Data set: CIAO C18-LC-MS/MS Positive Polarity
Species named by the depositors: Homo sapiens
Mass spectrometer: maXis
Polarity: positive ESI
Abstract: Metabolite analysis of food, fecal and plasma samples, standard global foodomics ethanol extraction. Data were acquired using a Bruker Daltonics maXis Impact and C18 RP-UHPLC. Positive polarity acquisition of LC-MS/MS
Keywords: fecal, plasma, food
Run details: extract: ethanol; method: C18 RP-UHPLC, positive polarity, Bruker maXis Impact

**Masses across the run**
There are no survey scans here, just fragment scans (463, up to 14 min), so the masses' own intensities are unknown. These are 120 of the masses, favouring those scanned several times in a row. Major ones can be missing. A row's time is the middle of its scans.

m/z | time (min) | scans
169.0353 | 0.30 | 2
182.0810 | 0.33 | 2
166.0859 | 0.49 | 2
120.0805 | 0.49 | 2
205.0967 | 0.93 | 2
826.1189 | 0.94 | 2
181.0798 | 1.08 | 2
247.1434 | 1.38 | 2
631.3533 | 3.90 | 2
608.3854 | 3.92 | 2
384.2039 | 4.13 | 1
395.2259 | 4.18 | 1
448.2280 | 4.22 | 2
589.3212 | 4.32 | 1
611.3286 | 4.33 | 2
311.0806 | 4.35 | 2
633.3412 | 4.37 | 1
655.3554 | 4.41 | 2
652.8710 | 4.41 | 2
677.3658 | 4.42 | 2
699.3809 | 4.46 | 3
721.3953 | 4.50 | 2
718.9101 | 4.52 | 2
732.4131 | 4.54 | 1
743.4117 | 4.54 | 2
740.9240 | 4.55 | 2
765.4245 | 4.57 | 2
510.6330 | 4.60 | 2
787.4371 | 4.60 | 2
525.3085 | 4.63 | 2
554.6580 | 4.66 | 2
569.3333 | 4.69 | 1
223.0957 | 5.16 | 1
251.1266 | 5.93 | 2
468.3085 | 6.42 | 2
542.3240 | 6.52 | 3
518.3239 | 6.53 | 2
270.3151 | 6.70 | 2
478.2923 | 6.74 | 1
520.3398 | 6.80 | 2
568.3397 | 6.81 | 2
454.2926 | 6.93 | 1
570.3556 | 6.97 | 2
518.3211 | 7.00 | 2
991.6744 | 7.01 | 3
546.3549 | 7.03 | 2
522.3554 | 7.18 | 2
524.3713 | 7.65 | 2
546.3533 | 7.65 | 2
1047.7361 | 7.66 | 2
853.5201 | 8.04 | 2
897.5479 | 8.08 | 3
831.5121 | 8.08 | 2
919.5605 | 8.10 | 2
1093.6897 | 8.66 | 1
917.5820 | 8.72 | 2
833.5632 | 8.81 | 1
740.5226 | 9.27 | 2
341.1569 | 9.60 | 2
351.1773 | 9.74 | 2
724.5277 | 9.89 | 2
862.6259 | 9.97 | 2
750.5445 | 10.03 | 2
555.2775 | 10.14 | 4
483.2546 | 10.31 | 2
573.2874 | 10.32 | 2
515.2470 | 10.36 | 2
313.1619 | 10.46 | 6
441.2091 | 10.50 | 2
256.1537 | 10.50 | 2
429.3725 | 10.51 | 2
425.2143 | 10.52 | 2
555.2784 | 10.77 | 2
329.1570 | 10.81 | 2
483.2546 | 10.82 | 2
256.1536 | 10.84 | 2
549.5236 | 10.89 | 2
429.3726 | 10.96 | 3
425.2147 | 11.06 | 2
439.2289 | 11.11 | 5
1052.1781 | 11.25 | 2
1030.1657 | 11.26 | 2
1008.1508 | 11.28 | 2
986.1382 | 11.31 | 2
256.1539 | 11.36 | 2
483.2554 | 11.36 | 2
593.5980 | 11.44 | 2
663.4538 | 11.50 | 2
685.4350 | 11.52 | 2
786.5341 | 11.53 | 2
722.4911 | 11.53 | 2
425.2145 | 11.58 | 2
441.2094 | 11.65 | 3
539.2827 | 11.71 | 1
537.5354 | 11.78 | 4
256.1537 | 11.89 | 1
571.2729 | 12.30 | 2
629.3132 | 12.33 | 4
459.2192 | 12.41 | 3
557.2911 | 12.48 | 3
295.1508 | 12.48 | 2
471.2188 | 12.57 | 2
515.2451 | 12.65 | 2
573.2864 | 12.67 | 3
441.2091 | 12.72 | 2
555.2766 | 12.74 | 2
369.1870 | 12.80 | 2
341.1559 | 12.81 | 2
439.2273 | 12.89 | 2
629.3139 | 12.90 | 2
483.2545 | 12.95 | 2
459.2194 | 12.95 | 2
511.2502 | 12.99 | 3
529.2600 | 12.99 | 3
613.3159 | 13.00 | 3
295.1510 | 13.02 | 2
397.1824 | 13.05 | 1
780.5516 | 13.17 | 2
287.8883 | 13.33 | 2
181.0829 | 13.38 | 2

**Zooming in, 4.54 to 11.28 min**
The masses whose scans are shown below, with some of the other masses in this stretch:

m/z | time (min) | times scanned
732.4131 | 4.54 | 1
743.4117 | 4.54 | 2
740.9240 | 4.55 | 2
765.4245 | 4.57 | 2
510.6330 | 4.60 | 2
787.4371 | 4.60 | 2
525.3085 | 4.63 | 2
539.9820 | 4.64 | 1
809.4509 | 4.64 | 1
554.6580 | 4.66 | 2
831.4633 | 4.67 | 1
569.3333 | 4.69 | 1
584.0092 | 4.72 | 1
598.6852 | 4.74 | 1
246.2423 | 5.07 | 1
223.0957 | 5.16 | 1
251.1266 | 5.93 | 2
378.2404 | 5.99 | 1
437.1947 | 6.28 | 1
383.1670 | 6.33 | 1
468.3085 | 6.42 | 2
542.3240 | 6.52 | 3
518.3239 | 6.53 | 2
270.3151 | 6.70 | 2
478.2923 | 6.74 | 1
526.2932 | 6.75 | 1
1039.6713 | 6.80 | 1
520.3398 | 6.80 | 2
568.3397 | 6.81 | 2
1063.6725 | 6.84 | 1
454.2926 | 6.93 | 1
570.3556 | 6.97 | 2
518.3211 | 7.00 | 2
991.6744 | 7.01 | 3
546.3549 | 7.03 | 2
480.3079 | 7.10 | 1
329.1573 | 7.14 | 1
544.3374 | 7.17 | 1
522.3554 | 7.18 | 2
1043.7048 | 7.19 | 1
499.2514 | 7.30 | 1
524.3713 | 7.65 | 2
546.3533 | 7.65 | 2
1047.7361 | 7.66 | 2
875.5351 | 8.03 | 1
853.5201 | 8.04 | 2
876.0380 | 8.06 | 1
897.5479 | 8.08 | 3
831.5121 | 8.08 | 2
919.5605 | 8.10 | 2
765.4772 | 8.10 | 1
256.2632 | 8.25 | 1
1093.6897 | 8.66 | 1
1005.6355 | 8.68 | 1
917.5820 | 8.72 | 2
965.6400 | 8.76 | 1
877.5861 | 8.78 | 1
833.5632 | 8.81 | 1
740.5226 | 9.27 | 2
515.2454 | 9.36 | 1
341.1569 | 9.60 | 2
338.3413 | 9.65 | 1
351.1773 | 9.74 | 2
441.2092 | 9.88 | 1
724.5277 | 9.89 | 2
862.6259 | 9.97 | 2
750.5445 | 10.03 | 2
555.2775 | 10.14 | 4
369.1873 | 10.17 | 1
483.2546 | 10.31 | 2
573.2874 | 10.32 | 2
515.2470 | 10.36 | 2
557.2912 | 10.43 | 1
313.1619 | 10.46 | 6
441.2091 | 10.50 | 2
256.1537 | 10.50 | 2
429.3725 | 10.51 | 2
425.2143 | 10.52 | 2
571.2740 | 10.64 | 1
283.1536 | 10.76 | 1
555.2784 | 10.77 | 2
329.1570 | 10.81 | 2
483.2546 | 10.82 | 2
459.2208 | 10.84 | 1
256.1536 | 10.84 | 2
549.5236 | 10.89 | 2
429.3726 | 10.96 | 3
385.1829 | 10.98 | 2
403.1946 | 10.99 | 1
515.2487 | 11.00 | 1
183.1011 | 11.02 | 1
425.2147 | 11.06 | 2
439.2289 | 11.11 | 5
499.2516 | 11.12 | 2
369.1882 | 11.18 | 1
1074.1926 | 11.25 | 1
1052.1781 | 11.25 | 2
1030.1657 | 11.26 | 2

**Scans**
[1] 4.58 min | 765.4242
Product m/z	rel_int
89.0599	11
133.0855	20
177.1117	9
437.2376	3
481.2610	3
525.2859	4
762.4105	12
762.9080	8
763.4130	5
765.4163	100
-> Small ions: 89.0599 C4H9O2+.

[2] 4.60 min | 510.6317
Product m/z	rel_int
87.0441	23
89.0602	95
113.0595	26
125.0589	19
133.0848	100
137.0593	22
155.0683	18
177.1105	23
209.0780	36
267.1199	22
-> Small ions: 113.0595 C6H9O2+, 89.0602 C4H9O2+, 87.0441 C4H7O2+.

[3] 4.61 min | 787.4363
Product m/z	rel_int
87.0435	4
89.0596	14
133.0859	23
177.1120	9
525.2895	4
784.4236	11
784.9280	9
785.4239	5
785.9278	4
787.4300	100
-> Small ions: 133.0859 C6H13O3+, 89.0596 C4H9O2+, 87.0435 C4H7O2+.

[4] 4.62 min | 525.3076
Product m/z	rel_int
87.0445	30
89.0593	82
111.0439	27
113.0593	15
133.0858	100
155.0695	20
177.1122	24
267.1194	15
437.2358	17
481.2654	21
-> Small ions: 133.0858 C6H13O3+, 111.0439 C6H7O2+, 89.0593 C4H9O2+, 87.0445 C4H7O2+.

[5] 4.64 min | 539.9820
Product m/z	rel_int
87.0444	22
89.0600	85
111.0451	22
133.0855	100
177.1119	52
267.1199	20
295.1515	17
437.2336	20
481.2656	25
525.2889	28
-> Small ions: 89.0600 C4H9O2+, 87.0444 C4H7O2+.

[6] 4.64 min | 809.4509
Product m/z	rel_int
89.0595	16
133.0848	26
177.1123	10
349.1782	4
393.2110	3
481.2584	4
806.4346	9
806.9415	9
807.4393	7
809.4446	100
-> Small ions: 89.0595 C4H9O2+.

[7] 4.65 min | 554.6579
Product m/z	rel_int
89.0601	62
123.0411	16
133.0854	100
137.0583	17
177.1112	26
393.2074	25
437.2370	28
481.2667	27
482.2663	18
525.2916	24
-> Small ions: 89.0601 C4H9O2+.

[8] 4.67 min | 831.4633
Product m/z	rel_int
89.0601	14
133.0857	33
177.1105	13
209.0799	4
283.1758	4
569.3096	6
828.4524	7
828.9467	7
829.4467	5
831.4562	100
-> Small ions: 133.0857 C6H13O3+, 89.0601 C4H9O2+.

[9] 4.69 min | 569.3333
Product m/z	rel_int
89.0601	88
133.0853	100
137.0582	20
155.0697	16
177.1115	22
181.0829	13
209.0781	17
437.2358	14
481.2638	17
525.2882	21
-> Best ion formula, uncertain: C30H49O10+. A better scan would help confirm this. Estimated probability 0.76.
Peak assignments: 437.2358: C20H37O10+; 177.1115: C8H17O4+; 155.0697: C8H11O3+; 133.0853: C6H13O3+; 89.0601: C4H9O2+

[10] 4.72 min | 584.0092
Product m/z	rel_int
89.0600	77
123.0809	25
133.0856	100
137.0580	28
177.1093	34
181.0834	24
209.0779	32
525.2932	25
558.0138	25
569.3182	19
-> Small ions: 89.0600 C4H9O2+.

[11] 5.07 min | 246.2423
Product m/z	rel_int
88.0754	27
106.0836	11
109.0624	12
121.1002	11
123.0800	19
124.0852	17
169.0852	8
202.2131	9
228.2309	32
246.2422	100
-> Composition C14H32NO2+; not identified further. A better scan would help confirm this.

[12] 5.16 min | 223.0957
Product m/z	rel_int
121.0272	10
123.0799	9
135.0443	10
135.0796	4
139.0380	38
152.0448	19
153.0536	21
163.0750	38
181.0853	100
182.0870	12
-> Composition C12H15O4+; not identified further. Estimated probability 1.00. Likely class: Fatty Acyls.
Peak assignments: 163.0750: C10H11O2+ loss of C2H4O2; 153.0536: C8H9O3+ loss of C4H6O; 139.0380: C7H7O3+ loss of C5H8O; 135.0796: C9H11O+ loss of C3H4O3; 135.0443: C8H7O2+ loss of C4H8O2; 121.0272: C7H5O2+

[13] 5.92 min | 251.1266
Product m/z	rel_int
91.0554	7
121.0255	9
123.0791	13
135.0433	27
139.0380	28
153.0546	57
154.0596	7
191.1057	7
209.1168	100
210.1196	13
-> Likely formula C14H18O4 ([M+H]+, ion C14H19O4+). Estimated probability 0.77.
Peak assignments: 209.1168: C12H17O3+ loss of C2H2O; 191.1057: C12H15O2+ loss of C2H4O2; 153.0546: C8H9O3+ loss of C6H10O; 139.0380: C7H7O3+; 135.0433: C8H7O2+

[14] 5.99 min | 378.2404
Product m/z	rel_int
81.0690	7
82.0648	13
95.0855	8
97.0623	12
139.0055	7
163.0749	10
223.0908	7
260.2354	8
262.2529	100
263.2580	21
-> Composition C18H37NO5P+; not identified further.

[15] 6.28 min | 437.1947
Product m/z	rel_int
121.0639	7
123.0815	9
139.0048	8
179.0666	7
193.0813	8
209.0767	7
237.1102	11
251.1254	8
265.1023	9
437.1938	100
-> Best ion formula, uncertain: C24H30NaO6+. A better scan would help confirm this.

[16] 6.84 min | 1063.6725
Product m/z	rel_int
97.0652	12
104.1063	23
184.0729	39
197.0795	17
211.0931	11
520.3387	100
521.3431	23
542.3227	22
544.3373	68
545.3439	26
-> Small ions: 104.1063 C5H14NO+, 97.0652 C6H9O+.

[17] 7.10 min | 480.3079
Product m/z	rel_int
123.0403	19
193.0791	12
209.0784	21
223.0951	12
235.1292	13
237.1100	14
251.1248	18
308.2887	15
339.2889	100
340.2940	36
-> Composition C23H47NO7P+; not identified further. A better scan would help confirm this.

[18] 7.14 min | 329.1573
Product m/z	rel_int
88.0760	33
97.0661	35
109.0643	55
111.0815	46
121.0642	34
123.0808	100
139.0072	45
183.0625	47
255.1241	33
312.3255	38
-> Small ions: 88.0760 C4H10NO+.

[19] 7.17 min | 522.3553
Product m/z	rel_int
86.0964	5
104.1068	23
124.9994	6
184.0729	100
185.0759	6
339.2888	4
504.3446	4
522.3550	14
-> Level 3: LPC 18:1 | C26H52NO7P | [M+H]+.
Peak assignments: 522.3550: C26H53NO7P+ (precursor); 504.3446: C26H51NO6P+ loss of H2O; 184.0729: C5H15NO4P+; 124.9994: C2H6O4P+; 104.1068: C5H14NO+; 86.0964: C5H12N+

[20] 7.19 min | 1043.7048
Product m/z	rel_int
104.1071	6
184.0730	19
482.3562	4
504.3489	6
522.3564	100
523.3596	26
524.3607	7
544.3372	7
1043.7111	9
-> Elutes with scan 19, and the two masses fit one molecule, C26H52NO7P, as [M+H]+ there and [2M+H]+ here. That would make the ion C52H105N2O14P2+.

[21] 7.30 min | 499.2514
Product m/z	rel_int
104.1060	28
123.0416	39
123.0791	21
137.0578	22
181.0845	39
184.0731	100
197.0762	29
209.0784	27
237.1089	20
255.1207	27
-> Small ions: 104.1060 C5H14NO+.

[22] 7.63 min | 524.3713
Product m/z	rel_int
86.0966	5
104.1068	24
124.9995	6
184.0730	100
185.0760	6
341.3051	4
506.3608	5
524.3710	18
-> Fragments are those of a lysophosphatidylcholine. Mass fits LPC 18:0, C26H54NO7P, as [M+H]+.
Peak assignments: 524.3710: C26H55NO7P+ (precursor); 506.3608: C26H53NO6P+ loss of H2O; 184.0730: C5H15NO4P+; 124.9995: C2H6O4P+; 104.1068: C5H14NO+; 86.0966: C5H12N+

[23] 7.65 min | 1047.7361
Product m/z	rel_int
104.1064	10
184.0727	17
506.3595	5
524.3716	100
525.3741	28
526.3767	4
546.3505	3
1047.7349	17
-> Comes out with scan 22, and the two masses fit one molecule, C26H54NO7P, as [M+H]+ there and [2M+H]+ here. The ion is then C52H109N2O14P2+.

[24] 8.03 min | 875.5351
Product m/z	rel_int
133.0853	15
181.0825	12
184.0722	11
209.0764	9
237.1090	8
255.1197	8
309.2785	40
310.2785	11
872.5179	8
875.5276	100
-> No annotation.

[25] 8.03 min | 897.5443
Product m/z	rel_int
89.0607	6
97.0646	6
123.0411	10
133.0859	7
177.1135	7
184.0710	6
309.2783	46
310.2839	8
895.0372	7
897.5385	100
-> Small ions: 133.0859 C6H13O3+, 97.0646 C6H9O+.

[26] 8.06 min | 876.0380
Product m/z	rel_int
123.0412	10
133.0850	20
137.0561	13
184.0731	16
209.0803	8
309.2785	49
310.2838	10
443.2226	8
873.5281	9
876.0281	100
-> Unknown.

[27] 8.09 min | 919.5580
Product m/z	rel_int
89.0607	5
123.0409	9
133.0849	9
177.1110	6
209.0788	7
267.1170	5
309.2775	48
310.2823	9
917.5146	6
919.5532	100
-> No confident match or formula.

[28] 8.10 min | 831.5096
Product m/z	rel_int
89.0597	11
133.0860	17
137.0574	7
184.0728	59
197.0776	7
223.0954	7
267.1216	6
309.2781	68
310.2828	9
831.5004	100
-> Small ions: 133.0860 C6H13O3+, 89.0597 C4H9O2+.

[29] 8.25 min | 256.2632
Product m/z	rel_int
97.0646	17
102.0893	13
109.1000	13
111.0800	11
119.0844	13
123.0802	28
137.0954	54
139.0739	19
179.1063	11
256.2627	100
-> Composition C16H34NO+; not identified further.

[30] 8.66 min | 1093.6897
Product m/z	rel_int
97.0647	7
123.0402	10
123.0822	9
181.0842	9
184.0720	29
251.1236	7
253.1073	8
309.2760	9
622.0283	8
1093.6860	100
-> Small ions: 97.0647 C6H9O+.

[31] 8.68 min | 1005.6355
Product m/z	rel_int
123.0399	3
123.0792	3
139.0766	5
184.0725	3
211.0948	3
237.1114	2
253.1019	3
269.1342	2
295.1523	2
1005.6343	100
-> Unassigned.

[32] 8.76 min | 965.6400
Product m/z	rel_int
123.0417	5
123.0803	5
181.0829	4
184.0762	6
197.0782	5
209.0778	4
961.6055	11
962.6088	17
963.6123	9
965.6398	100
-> Unknown.

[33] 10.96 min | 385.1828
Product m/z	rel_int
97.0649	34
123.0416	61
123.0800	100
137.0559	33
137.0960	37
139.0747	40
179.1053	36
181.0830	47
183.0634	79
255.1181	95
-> Small ions: 137.0960 C9H13O+, 97.0649 C6H9O+.

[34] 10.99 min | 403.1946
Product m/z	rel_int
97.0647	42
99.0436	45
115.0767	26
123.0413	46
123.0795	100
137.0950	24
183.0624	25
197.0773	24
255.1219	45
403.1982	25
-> Small ions: 97.0647 C6H9O+.

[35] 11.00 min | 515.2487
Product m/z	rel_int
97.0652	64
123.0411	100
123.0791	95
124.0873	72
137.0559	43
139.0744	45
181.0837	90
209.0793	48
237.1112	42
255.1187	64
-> Best ion formula, uncertain: C21H35N6O9+. This spectrum alone may not be enough to confirm it. Estimated probability 0.52.
Peak assignments: 139.0744: C8H11O2+; 124.0873: C6H10N3+; 97.0652: C6H9O+

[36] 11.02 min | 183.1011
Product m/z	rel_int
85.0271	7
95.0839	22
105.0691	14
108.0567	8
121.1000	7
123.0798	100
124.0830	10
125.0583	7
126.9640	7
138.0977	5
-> Composition C10H15O3+; not identified further. A better scan would help confirm this. Estimated probability 0.95.
Peak assignments: 121.1000: C9H13+ loss of CH2O3; 105.0691: C8H9+ loss of C2H6O3

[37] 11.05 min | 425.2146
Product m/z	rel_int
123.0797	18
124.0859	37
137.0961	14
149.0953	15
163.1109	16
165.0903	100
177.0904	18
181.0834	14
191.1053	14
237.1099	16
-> Likely formula C20H34O8 ([M+Na]+, ion C20H34NaO8+). A better scan would help confirm this. Estimated probability 0.83.
Peak assignments: 191.1053: C12H15O2+; 177.0904: C11H13O2+; 165.0903: C10H13O2+; 163.1109: C11H15O+; 149.0953: C10H13O+; 137.0961: C9H13O+

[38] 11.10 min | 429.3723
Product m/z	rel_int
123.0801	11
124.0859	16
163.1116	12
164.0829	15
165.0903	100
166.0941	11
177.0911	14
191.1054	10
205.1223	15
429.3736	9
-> Likely formula C29H48O2 ([M+H]+, ion C29H49O2+). Estimated probability 0.71. Likely class: Prenol lipids.
Peak assignments: 429.3736: C29H49O2+ (precursor); 205.1223: C13H17O2+; 191.1054: C12H15O2+; 177.0911: C11H13O2+; 165.0903: C10H13O2+; 164.0829: C10H12O2+•; 163.1116: C11H15O+

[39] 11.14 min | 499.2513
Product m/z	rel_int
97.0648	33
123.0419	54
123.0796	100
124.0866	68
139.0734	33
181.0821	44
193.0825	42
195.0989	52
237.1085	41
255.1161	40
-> Best ion formula, uncertain: C23H40NaO10+. Estimated probability 0.56.
Peak assignments: 193.0825: C9H14NaO3+; 139.0734: C6H12NaO2+; 97.0648: C6H9O+

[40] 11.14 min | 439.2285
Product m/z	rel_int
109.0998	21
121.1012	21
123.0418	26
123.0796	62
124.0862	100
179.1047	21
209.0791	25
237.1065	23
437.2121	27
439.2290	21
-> Small ions: 124.0862 C6H10N3+, 121.1012 C9H13+.

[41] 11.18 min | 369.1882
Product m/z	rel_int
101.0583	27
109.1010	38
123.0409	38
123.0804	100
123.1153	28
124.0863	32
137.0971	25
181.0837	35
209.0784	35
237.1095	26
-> Small ions: 109.1010 C8H13+. Formula candidates: C17H30NaO7+, score 0.13.

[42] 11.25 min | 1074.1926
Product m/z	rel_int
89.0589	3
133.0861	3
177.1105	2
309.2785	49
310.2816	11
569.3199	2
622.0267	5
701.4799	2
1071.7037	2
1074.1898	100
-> Small ions: 133.0861 C6H13O3+, 89.0589 C4H9O2+.

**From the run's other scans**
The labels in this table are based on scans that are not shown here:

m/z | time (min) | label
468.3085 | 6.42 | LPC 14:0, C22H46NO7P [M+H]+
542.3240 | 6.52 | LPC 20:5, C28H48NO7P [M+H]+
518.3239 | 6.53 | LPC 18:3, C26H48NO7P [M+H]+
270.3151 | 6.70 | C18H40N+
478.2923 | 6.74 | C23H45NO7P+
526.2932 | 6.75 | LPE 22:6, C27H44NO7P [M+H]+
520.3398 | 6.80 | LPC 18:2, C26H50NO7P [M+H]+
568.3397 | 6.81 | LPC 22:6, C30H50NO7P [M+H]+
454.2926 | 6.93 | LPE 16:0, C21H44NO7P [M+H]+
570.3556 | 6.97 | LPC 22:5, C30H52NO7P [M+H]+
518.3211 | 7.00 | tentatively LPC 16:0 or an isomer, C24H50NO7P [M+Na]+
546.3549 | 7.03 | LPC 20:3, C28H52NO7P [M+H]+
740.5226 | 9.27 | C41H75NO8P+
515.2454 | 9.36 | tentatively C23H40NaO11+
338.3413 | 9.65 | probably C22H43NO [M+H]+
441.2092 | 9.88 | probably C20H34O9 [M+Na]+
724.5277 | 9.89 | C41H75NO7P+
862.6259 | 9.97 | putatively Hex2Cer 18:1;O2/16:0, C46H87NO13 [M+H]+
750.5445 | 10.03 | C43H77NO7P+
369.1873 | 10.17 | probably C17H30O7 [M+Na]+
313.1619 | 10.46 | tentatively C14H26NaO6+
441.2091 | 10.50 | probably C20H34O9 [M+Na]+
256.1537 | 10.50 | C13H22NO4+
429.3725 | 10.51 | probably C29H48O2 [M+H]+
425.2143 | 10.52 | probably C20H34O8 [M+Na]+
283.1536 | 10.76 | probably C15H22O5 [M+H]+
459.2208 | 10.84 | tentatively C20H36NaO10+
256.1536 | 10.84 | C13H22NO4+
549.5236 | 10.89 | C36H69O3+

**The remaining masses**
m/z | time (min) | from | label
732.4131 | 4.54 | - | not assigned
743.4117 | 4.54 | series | likely a PEG-type polymer or detergent, one of a series 44.026 Da apart in neutral mass
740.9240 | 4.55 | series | likely a PEG-type polymer or detergent, one of a series 44.026 Da apart in neutral mass
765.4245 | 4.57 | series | likely a PEG-type polymer or detergent, one of a series 44.026 Da apart in neutral mass
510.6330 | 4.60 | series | likely a PEG-type polymer or detergent, one of a series 44.026 Da apart in neutral mass
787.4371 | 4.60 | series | likely a PEG-type polymer or detergent, one of a series 44.026 Da apart in neutral mass
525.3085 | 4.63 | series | likely a PEG-type polymer or detergent, one of a series 44.026 Da apart in neutral mass
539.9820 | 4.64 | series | likely a PEG-type polymer or detergent, one of a series 44.026 Da apart in neutral mass
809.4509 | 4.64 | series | likely a PEG-type polymer or detergent, one of a series 44.026 Da apart in neutral mass
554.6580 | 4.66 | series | likely a PEG-type polymer or detergent, one of a series 44.026 Da apart in neutral mass
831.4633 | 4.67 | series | likely a PEG-type polymer or detergent, one of a series 44.026 Da apart in neutral mass
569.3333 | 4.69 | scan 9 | tentatively C30H49O10+, in a PEG-type series, so probably a contaminant
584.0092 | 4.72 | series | likely a PEG-type polymer or detergent, one of a series 44.026 Da apart in neutral mass
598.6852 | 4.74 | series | likely a PEG-type polymer or detergent, one of a series 44.026 Da apart in neutral mass
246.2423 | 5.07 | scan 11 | probably C14H32NO2+
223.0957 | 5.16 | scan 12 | C12H15O4+
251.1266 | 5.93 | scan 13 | probably C14H18O4 [M+H]+
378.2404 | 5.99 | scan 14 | probably C18H37NO5P+
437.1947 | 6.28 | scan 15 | tentatively C24H30NaO6+
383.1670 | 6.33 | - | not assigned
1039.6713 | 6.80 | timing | probably [2M+H]+ of the molecule that gives 520.3398 (LPC 18:2)
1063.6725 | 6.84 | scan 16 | not assigned
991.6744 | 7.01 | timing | probably [2M+H]+ of the molecule that gives 518.3211 (tentatively LPC 16:0 or an isomer)
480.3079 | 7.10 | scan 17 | probably C23H47NO7P+
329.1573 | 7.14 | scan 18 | not assigned
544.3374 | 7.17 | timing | probably [M+Na]+ of the molecule that gives 522.3554 (LPC 18:1)
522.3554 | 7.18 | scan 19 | LPC 18:1, C26H52NO7P [M+H]+
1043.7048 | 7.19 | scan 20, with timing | probably [2M+H]+ of the molecule that gives 522.3554 (LPC 18:1)
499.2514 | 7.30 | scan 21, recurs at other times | not assigned (perhaps background, or a peak's tail)
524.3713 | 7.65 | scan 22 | LPC 18:0, C26H54NO7P [M+H]+
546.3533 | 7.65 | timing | probably [M+Na]+ of the molecule that gives 524.3713 (LPC 18:0)
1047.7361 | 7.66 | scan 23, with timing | probably [2M+H]+ of the molecule that gives 524.3713 (LPC 18:0)
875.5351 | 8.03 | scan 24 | not assigned
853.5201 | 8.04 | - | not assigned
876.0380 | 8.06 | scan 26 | not assigned
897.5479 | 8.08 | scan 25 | not assigned
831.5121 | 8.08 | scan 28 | not assigned
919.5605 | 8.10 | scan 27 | not assigned
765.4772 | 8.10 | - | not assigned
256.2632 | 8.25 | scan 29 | probably C16H34NO+
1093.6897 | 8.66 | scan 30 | not assigned
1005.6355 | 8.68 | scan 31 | not assigned
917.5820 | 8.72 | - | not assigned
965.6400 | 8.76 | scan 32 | not assigned
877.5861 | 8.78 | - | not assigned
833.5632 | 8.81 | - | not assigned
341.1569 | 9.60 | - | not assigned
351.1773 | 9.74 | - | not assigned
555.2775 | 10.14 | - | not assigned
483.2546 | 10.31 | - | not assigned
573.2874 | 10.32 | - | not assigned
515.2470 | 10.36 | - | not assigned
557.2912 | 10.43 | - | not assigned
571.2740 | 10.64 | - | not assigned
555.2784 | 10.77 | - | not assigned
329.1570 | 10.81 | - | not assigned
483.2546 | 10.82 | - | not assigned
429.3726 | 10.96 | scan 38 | probably C29H48O2 [M+H]+
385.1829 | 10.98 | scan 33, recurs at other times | not assigned (perhaps background, or a peak's tail)
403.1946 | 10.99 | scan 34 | not assigned
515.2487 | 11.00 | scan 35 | tentatively C21H35N6O9+
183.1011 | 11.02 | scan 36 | probably C10H15O3+
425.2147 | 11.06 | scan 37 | probably C20H34O8 [M+Na]+
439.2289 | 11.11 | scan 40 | not assigned
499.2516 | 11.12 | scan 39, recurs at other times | tentatively C23H40NaO10+ (perhaps background, or a peak's tail)
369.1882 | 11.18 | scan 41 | not assigned
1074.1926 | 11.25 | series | likely a PEG-type polymer or detergent, one of a series 44.026 Da apart in neutral mass
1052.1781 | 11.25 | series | likely a PEG-type polymer or detergent, one of a series 44.026 Da apart in neutral mass
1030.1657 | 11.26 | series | likely a PEG-type polymer or detergent, one of a series 44.026 Da apart in neutral mass

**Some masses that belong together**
- At 6.80 min, 2 masses probably come from one molecule, LPC 18:2 (C26H50NO7P): 520.3398 [M+H]+ and 1039.6713 [2M+H]+.
- At 7.00 min, 2 masses probably come from one molecule, tentatively LPC 16:0 or an isomer (C24H50NO7P): 518.3211 [M+Na]+ and 991.6744 [2M+H]+.
- At 7.18 min, 3 masses probably come from one molecule, LPC 18:1 (C26H52NO7P): 522.3554 [M+H]+, 544.3374 [M+Na]+ and 1043.7048 [2M+H]+.
- At 7.65 min, 3 masses probably come from one molecule, LPC 18:0 (C26H54NO7P): 524.3713 [M+H]+, 546.3533 [M+Na]+ and 1047.7361 [2M+H]+.